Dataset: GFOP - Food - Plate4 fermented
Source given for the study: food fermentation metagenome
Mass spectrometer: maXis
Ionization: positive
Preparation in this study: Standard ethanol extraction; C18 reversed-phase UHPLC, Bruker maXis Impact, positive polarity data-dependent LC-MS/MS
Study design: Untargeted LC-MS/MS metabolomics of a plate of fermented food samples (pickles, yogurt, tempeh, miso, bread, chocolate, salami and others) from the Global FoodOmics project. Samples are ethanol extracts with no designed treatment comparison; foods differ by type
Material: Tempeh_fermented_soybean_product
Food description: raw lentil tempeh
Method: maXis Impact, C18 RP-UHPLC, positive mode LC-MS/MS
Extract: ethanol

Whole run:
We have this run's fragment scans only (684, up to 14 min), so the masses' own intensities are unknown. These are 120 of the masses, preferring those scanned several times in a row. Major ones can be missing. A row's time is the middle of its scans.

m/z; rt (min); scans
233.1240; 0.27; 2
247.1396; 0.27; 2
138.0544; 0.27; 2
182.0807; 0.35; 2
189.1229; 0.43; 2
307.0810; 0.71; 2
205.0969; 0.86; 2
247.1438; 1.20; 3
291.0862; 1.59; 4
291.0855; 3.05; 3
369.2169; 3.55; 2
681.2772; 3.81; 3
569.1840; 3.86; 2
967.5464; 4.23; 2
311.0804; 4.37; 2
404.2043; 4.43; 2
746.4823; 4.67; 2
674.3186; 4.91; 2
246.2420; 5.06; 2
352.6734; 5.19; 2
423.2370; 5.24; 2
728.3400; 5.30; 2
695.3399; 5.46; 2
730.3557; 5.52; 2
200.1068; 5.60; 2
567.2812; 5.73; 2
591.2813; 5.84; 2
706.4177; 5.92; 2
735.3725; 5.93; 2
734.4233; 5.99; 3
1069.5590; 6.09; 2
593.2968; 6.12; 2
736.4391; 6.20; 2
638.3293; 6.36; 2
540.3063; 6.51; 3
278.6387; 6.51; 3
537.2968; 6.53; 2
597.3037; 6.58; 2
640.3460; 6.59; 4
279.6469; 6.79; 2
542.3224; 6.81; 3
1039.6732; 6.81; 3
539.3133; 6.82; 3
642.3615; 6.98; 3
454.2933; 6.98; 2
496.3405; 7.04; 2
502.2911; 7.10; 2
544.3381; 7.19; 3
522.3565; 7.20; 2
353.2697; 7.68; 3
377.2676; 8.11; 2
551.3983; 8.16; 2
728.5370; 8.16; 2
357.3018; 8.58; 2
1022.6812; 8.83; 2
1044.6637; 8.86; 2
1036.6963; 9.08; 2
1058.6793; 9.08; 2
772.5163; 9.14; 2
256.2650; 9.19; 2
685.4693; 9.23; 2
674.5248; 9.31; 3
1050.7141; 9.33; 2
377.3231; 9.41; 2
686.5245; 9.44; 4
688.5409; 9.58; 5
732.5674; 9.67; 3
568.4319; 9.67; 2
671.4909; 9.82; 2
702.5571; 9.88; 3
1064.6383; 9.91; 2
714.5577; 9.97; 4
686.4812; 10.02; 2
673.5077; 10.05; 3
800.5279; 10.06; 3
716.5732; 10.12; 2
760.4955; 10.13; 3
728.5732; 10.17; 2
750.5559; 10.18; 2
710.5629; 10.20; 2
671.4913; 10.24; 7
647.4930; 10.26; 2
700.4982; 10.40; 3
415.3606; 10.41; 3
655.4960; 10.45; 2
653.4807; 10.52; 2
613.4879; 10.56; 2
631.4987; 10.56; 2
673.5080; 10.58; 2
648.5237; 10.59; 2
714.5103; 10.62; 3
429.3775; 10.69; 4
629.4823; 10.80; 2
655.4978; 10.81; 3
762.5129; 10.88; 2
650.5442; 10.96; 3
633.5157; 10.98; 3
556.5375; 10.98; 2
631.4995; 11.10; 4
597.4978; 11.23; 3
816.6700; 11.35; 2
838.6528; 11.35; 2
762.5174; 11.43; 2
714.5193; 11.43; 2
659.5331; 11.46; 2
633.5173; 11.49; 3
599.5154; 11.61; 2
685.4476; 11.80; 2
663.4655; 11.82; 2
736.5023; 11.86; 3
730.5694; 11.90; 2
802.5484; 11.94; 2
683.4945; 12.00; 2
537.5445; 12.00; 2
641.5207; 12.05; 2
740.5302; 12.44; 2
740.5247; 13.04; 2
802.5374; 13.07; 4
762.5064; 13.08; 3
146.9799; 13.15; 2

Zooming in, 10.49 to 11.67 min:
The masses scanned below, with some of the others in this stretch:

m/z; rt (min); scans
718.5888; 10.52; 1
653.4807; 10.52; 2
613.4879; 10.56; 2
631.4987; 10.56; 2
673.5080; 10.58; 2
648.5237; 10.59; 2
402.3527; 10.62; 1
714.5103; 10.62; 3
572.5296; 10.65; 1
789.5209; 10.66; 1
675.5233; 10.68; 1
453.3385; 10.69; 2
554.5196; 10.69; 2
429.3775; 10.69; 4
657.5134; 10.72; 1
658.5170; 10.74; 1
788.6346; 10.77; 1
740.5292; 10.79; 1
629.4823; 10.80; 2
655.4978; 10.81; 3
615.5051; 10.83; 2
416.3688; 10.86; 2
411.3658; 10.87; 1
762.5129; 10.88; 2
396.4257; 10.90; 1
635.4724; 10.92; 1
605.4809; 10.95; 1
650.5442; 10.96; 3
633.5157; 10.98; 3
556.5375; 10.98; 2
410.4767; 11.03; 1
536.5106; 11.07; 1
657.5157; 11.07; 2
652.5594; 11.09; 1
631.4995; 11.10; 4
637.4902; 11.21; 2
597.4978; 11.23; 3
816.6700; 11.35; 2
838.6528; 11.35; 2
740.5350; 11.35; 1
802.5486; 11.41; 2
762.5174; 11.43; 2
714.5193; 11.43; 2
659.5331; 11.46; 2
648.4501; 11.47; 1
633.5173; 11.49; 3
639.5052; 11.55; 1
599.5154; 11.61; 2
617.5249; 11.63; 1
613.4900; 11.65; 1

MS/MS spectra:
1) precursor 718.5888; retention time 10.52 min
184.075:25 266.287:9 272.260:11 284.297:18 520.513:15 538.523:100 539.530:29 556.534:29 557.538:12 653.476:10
Probably HexCer 34:0;O3, C40H79NO9, as [M+H]+.
Peaks: 556.534 C34H70NO4+ | 538.523 C34H68NO3+ | 520.513 C34H66NO2+ | 284.297 C18H38NO+ | 272.260 C16H34NO2+ | 266.287 C18H36N+ | 184.075 C12H10NO+

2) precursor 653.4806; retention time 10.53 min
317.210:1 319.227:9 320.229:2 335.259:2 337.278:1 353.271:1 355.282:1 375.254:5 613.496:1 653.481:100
Best ion formula, uncertain: C39H66NaO6+.
Peaks: 653.481 precursor | 353.271 C21H37O4+ | 335.259 C21H35O3+

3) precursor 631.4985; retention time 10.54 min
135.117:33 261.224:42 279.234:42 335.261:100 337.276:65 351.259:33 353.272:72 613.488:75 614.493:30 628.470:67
Best ion formula, uncertain: C39H67O6+.
Peaks: 613.488 C39H65O5+ (H2O lost) | 353.272 C21H37O4+ | 337.276 C21H37O3+ | 335.261 C21H35O3+ | 279.234 C18H31O2+ | 261.224 C18H29O+ | 135.117 C10H15+

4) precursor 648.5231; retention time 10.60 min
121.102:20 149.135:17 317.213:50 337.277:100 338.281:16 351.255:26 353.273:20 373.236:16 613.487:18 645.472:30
Composition C39H70NO6+; not identified further. Another ion of the same compound would help confirm this.
Peaks: 613.487 C39H65O5+ (H2O + NH3 lost) | 351.255 C21H35O4+ | 317.213 C20H29O3+ | 121.102 C9H13+

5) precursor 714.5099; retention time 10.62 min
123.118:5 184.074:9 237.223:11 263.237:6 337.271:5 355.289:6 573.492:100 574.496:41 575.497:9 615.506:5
Composition C39H73NO8P+; not identified further.
Peaks: 615.506 C36H72O5P+ (C3HNO3 lost) | 573.492 C37H65O4+ | 337.271 C21H37O3+ | 263.237 C18H31O+ | 237.223 C16H29O+ | 123.118 C9H15+

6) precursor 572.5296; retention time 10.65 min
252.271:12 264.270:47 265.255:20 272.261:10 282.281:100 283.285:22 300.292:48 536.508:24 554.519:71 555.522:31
Likely formula C34H69NO5 ([M+H]+, ion C34H70NO5+).
Peaks: 554.519 C34H68NO4+ (H2O lost) | 536.508 C34H66NO3+ (2 H2O lost) | 300.292 C18H38NO2+ | 282.281 C18H36NO+ | 265.255 C18H33O+ | 264.270 C18H34N+ | 252.271 C17H34N+

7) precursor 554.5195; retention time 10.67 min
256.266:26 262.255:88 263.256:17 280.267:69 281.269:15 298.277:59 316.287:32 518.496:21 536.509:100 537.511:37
Tentatively the lipid Cer 34:1;O3 (C34H67NO4, [M+H]+).
Peaks: 536.509 C34H66NO3+ (H2O lost) | 518.496 C34H64NO2+ (2 H2O lost) | 316.287 C18H38NO3+ | 298.277 C18H36NO2+ | 262.255 C18H32N+ | 256.266 C16H34NO+

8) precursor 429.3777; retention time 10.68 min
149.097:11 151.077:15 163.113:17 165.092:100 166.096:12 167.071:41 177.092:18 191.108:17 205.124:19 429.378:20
Composition C29H49O2+; not identified further. Likely class: Prenol lipids.
Peaks: 205.124 C13H17O2+ | 191.108 C12H15O2+ | 177.092 C11H13O2+ | 165.092 C10H13O2+ | 163.113 C11H15O+ | 151.077 C9H11O2+ | 149.097 C10H13O+

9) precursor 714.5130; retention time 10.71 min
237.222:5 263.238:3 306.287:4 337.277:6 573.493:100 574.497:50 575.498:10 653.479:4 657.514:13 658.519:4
Composition C39H73NO8P+; not identified further.

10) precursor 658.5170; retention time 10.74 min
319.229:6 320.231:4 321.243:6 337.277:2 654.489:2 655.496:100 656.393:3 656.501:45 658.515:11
Ranked ion formulas (unconfirmed): C37H73NO6P+, score 0.33. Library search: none.

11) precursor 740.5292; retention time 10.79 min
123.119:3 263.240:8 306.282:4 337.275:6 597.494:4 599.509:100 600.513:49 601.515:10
Composition C41H75NO8P+; not identified further.

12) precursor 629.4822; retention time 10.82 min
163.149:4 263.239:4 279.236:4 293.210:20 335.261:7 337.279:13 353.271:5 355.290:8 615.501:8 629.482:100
Low-mass fragments fit 163.149 C12H19+. No confident formula. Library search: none.

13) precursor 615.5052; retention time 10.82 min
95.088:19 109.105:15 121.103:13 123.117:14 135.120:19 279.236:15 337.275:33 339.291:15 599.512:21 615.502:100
Best ion formula, uncertain: C39H67O5+. Another ion of the same compound would help confirm this.

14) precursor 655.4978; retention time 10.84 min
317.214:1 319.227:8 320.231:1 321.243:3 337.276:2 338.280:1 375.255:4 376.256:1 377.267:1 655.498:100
Likely formula C39H68O6 ([M+Na]+, ion C39H68NaO6+).
Peaks: 375.255 C23H35O4+ | 337.276 C21H37O3+ | 317.214 C20H29O3+

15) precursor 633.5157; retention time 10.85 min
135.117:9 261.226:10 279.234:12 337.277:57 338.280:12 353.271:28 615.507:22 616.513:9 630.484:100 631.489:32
Composition C39H69O6+; not identified further.

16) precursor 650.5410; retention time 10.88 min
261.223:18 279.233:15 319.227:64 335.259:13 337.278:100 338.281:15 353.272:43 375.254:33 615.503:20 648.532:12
Losses from the precursor: H2O + NH3 to 615.503. No confident formula. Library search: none.

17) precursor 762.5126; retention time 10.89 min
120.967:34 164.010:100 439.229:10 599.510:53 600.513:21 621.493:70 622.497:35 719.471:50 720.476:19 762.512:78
Likely formula C41H74NO8P ([M+Na]+, ion C41H74NNaO8P+).
Peaks: 762.512 precursor | 120.967 C2H2O4P+

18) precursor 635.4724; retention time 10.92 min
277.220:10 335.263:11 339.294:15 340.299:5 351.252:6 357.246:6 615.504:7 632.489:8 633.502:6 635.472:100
No confident formula. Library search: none.

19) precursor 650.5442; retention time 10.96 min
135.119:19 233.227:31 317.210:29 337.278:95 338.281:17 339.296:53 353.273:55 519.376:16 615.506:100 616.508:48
Losses from the precursor: H2O + NH3 to 615.506. No confident formula. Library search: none.

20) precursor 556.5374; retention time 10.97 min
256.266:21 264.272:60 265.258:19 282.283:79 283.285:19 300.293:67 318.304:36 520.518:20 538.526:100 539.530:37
Losses from the precursor: H2O to 538.526, 2 H2O to 520.518. No confident formula. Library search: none.

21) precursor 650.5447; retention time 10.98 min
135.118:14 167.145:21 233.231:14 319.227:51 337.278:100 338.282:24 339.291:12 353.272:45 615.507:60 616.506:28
Losses from the precursor: H2O + NH3 to 615.507. Low-mass fragments fit 135.118 C10H15+. No confident formula. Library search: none.

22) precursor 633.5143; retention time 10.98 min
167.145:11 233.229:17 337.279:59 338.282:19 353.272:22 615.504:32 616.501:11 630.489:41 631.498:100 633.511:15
Best ion formula, uncertain: C39H69O6+. A better scan would help confirm this.

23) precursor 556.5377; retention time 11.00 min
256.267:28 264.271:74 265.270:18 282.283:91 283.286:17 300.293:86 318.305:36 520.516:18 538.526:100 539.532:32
Losses from the precursor: H2O to 538.526, 2 H2O to 520.516. No confident formula. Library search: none.

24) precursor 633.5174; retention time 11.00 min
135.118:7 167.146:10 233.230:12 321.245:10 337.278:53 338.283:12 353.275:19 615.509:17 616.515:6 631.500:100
Best ion formula, uncertain: C39H69O6+. A better scan would help confirm this. Some main peaks are unassigned, so the spectrum may be mixed.

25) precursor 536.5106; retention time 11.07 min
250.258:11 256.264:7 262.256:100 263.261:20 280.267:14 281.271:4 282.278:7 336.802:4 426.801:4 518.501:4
Likely formula C34H65NO3 ([M+H]+, ion C34H66NO3+). Likely class: Sphingolipids.
Peaks: 282.278 C18H36NO+ | 262.256 C18H32N+ | 256.264 C16H34NO+

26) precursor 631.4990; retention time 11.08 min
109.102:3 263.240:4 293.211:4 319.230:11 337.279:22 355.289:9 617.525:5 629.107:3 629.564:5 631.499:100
Low-mass fragments fit 109.102 C8H13+. No confident formula. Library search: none.

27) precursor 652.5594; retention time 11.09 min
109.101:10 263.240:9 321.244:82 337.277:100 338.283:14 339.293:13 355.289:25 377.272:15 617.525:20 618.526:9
Best ion formula, uncertain: C39H74NO6+. Another ion of the same compound would help confirm this.
Peaks: 321.244 C20H33O3+ | 109.101 C8H13+

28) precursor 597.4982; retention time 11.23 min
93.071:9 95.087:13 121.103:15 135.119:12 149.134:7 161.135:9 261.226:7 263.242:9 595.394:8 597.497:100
Low-mass fragments fit 149.134 C11H17+, 135.119 C10H15+, 121.103 C9H13+, 95.087 C7H11+, 93.071 C7H9+. No confident formula. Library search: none.

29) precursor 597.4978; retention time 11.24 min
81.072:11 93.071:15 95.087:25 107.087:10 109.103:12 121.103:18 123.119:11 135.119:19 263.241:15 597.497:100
Low-mass fragments fit 121.103 C9H13+, 107.087 C8H11+, 95.087 C7H11+, 93.071 C7H9+. No confident formula. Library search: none.

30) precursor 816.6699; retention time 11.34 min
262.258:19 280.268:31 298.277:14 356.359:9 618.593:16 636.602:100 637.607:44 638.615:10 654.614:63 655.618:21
Losses from the precursor: C6H10O5 to 654.614, C6H12O6 to 636.602. No confident formula. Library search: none.

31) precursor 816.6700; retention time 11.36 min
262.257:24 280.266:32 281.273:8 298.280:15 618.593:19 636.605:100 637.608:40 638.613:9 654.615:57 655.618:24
Losses from the precursor: C6H10O5 to 654.615, C6H12O6 to 636.605. No confident formula. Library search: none.

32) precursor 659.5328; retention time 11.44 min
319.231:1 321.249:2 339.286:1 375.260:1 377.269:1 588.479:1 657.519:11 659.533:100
Ranked ion formulas (unconfirmed): C40H71N2O5+, score 0.09. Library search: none.

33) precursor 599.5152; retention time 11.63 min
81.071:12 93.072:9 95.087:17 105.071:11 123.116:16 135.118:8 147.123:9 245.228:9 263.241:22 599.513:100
Low-mass fragments fit 147.123 C5H15N4O+, 135.118 C10H15+, 95.087 C7H11+, 81.071 C6H9+. No confident formula. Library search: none.

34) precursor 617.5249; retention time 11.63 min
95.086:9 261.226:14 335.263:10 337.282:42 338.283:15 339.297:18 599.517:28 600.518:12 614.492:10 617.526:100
Best ion formula, uncertain: C38H69N2O4+.
Ranked candidates for C38H68N2O4 [M+H]+: 7% CCCCCC1OC1CC=CCCCCCCCC(=O)NCCNC(=O)CCCCCCCC=CCC1OC1CCCCC | 4% CCCCCC1OC1CC=CCCCCCCC(CCC(CCCCCCC=CCC1OC1CCCCC)C(N)=O)C(N)=O | 89% not listed
Peaks: 617.526 precursor | 599.517 C38H67N2O3+ (H2O lost) | 339.297 C20H39N2O2+ | 337.282 C20H37N2O2+ | 95.086 C7H11+

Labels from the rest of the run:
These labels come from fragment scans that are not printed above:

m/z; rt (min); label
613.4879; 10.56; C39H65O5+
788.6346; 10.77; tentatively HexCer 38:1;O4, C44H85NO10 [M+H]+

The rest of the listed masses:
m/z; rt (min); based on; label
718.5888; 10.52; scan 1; likely HexCer 34:0;O3, C40H79NO9 [M+H]+
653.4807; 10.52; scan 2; tentatively C39H66NaO6+
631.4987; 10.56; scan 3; tentatively C39H67O6+
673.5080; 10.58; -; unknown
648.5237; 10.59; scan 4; probably C39H70NO6+
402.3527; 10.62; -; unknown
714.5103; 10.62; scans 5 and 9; C39H73NO8P+
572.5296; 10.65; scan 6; probably C34H69NO5 [M+H]+
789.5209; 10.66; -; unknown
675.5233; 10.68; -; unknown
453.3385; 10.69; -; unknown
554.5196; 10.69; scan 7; tentatively Cer 34:1;O3, C34H67NO4 [M+H]+
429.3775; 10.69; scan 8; C29H49O2+
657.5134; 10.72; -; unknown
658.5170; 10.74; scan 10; unknown
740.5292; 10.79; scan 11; probably C41H75NO8P+
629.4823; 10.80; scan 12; unknown
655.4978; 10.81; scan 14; probably C39H68O6 [M+Na]+
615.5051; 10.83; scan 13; tentatively C39H67O5+
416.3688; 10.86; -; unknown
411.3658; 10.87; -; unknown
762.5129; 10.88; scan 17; probably C41H74NO8P [M+Na]+
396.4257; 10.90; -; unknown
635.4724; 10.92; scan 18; unknown
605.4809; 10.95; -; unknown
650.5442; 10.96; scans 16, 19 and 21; unknown
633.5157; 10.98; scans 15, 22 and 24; probably C39H69O6+
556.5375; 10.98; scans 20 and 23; unknown
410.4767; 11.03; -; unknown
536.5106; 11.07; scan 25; probably C34H65NO3 [M+H]+
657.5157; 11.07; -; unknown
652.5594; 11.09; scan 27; tentatively C39H74NO6+
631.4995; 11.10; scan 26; unknown
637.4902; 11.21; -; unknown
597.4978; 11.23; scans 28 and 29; unknown
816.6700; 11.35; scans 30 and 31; unknown
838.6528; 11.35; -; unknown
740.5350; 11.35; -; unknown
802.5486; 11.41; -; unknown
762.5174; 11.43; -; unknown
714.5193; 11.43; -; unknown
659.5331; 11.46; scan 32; unknown
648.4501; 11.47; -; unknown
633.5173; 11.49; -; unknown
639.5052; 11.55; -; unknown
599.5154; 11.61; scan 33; unknown
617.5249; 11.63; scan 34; tentatively C38H69N2O4+
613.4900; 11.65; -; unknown